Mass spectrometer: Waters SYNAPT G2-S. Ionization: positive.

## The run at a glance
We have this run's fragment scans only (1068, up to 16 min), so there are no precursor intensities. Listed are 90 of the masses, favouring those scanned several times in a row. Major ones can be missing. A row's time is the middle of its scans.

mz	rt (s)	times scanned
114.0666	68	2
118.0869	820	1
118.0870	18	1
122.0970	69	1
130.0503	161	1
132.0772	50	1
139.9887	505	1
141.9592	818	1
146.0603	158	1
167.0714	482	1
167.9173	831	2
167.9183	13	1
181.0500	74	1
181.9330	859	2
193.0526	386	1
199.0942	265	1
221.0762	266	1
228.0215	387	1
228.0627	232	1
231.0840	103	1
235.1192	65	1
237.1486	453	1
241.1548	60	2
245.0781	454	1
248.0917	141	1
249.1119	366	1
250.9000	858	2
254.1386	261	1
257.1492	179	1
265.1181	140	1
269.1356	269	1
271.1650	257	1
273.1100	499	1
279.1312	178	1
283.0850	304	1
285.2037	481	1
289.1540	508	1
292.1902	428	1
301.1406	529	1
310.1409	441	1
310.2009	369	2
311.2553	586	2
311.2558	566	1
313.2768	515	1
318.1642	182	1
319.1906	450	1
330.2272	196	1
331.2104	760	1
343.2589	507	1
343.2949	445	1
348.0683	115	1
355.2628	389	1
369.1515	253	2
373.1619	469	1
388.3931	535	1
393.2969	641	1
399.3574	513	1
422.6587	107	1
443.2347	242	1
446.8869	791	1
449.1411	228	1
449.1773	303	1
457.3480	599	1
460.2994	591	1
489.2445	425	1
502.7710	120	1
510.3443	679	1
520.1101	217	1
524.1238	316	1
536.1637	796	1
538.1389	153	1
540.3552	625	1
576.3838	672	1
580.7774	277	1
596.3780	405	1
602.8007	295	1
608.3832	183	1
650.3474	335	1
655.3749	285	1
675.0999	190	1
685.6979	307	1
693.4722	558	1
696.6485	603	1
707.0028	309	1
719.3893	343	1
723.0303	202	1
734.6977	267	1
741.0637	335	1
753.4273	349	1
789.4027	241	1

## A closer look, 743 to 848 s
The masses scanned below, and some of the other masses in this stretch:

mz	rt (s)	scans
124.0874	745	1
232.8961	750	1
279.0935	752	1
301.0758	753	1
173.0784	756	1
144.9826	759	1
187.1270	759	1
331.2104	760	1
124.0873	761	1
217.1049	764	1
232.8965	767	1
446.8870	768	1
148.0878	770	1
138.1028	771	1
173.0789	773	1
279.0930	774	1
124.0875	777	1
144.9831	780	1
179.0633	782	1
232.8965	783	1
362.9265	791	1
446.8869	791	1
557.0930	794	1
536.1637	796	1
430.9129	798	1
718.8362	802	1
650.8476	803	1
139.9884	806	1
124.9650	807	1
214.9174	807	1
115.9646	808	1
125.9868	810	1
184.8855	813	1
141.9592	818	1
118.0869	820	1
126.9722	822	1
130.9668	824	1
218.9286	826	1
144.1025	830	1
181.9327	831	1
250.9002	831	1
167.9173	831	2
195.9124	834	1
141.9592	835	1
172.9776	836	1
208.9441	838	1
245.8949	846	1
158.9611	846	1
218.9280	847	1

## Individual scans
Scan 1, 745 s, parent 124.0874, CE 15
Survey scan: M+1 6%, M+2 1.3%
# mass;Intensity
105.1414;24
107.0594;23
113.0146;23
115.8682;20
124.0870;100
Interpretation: Ion formula probably C6H10N3+.

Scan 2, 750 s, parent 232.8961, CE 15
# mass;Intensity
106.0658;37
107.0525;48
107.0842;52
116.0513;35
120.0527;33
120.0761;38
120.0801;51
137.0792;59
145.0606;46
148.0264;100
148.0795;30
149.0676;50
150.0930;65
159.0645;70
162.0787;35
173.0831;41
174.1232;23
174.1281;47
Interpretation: Formula: undetermined. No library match. The spectrum may be mixed.

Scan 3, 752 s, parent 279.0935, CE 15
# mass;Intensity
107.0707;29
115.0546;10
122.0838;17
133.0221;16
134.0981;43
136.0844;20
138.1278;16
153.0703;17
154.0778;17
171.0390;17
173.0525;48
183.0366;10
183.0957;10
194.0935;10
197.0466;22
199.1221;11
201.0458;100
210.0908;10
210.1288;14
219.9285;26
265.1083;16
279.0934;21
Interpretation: [M+H]+ of C18H15OP, probably Triphenylphosphine oxide, O=P(c1ccccc1)(c1ccccc1)c1ccccc1. The spectrum may be mixed.

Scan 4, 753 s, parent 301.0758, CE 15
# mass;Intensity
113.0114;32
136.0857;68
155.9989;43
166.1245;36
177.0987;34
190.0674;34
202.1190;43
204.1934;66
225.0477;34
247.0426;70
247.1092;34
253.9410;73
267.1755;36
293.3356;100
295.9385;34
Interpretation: Ion formula probably C18H15NaOP+. Another ion of the same compound would help confirm this. Much of the strong signal is not assigned to this ion. The spectrum may be mixed.

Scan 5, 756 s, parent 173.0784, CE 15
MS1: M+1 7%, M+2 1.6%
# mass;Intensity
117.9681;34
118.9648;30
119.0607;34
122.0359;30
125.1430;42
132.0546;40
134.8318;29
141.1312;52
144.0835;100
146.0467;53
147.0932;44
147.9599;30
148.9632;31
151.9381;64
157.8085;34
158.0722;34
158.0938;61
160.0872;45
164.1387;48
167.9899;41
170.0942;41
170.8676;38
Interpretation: Formula: undetermined. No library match.

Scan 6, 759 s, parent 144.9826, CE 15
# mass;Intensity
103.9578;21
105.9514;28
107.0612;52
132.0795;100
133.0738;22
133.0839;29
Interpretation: Ion formula probably C5H2N2NaS+. This scan alone may not settle the call. Much of the strong signal is not assigned to this ion. The spectrum may be mixed.

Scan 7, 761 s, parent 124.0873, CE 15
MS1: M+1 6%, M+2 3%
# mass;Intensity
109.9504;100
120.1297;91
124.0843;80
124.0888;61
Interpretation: Ion formula probably C6H10N3+. This scan alone may not settle the call.

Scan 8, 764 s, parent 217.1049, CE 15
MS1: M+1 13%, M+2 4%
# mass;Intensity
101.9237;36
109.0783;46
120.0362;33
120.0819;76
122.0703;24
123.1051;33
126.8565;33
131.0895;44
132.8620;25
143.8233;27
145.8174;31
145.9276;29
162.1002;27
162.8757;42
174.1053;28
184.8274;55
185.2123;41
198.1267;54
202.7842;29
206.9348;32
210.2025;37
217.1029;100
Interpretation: Formula: undetermined. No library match.

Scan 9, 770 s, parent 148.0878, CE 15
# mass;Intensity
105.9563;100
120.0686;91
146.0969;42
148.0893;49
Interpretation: The ion is C8H10N3+. This scan alone may not settle the call. Much of the strong signal is not assigned to this ion. The spectrum may be mixed.

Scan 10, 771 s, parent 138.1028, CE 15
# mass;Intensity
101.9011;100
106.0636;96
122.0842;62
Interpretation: Ion formula probably C7H12N3+. This scan alone may not settle the call. Much of the strong signal is not assigned to this ion. The spectrum may be mixed.

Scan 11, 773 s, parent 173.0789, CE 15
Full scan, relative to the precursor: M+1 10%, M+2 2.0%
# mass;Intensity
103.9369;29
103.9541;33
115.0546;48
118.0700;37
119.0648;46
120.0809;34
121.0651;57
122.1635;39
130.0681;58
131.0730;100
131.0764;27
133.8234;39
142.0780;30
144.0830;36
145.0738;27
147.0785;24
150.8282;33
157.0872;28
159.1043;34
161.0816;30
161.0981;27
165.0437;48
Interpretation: Formula: undetermined. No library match.

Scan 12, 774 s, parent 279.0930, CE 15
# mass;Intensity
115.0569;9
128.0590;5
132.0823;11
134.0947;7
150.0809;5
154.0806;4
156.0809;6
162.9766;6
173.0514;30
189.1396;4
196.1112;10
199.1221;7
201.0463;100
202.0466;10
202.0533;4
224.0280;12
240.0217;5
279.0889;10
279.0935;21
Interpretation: [M+H]+ of C18H15OP, probably Triphenylphosphine oxide, O=P(c1ccccc1)(c1ccccc1)c1ccccc1. Confidence 0.71. Class: Benzene and substituted derivatives. The spectrum may be mixed.
Possible structures for C18H15OP [M+H]+ (probability):
Triphenylphosphine oxide, O=P(c1ccccc1)(c1ccccc1)c1ccccc1 (71%)
not listed (29%)
Annotated peaks:
201.0463 C12H10OP+ (piece *P(=O)(c1ccccc1)c1ccccc1)
279.0935 C18H16OP+ (precursor)

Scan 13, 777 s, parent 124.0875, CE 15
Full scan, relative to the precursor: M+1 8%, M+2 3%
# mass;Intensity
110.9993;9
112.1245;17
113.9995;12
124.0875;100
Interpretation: The ion is C6H10N3+. This scan alone may not settle the call.

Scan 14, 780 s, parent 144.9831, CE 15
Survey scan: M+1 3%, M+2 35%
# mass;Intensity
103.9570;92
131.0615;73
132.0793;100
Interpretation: Ion formula probably C5H2N2NaS+. This scan alone may not settle the call.

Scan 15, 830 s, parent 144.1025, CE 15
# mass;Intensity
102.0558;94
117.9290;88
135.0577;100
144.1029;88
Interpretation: Ion formula probably C7H14NO2+. This scan alone may not settle the call. Much of the strong signal is not assigned to this ion. The spectrum may be mixed.

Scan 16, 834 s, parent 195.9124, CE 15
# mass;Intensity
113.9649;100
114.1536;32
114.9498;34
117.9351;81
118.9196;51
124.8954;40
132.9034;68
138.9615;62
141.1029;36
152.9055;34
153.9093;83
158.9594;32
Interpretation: Likely inorganic or metal-containing ion. This scan alone may not settle the call. Confidence 0.78.

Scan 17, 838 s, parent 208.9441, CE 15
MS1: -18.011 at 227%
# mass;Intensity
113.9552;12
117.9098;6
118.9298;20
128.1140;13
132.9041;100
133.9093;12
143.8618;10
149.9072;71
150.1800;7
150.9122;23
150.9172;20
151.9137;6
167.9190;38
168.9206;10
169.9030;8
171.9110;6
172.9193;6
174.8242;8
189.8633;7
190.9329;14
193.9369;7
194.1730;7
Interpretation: Likely inorganic or metal-containing ion. Confidence 0.80.

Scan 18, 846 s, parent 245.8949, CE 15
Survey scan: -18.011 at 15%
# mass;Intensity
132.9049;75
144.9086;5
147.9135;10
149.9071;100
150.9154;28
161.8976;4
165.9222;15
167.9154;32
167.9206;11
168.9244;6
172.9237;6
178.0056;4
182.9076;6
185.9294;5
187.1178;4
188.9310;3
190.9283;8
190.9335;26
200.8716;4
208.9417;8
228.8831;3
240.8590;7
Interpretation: Likely inorganic or metal-containing ion. Confidence 0.80.

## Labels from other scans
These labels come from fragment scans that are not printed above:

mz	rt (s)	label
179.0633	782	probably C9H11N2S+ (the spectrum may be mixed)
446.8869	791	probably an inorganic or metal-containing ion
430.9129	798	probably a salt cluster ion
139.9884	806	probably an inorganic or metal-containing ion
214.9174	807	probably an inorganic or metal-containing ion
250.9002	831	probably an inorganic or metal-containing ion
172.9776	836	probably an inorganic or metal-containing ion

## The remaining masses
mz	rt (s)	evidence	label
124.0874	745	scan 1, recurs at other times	tentatively C6H10N3+ (perhaps background, or a peak's tail)
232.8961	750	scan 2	no label
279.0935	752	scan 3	likely Triphenylphosphine oxide, C18H15OP [M+H]+ (the spectrum may be mixed), usually a lab contaminant
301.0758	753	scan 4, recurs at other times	tentatively C18H15NaOP+ (the spectrum may be mixed) (perhaps background, or a peak's tail)
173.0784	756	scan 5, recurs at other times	no label (perhaps background, or a peak's tail)
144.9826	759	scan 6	tentatively C5H2N2NaS+ (the spectrum may be mixed)
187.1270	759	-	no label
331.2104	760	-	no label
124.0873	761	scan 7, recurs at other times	tentatively C6H10N3+ (perhaps background, or a peak's tail)
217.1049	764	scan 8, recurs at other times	no label (perhaps background, or a peak's tail)
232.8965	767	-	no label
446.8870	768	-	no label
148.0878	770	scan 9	probably C8H10N3+ (the spectrum may be mixed)
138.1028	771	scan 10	tentatively C7H12N3+ (the spectrum may be mixed)
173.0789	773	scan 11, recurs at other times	no label (perhaps background, or a peak's tail)
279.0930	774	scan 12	likely Triphenylphosphine oxide, C18H15OP [M+H]+ (the spectrum may be mixed), usually a lab contaminant
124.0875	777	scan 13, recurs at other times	probably C6H10N3+ (perhaps background, or a peak's tail)
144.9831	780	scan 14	tentatively C5H2N2NaS+
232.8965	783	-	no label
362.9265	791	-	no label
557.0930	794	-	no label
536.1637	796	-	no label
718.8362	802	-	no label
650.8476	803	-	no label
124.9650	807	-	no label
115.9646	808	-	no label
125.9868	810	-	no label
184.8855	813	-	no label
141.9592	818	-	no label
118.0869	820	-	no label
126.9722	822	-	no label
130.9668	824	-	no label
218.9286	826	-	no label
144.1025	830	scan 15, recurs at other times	tentatively C7H14NO2+ (the spectrum may be mixed) (perhaps background, or a peak's tail)
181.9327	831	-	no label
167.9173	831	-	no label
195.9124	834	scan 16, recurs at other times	probably an inorganic or metal-containing ion (perhaps background, or a peak's tail)
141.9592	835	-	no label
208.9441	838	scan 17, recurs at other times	probably an inorganic or metal-containing ion (perhaps background, or a peak's tail)
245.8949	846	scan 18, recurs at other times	probably an inorganic or metal-containing ion (perhaps background, or a peak's tail)
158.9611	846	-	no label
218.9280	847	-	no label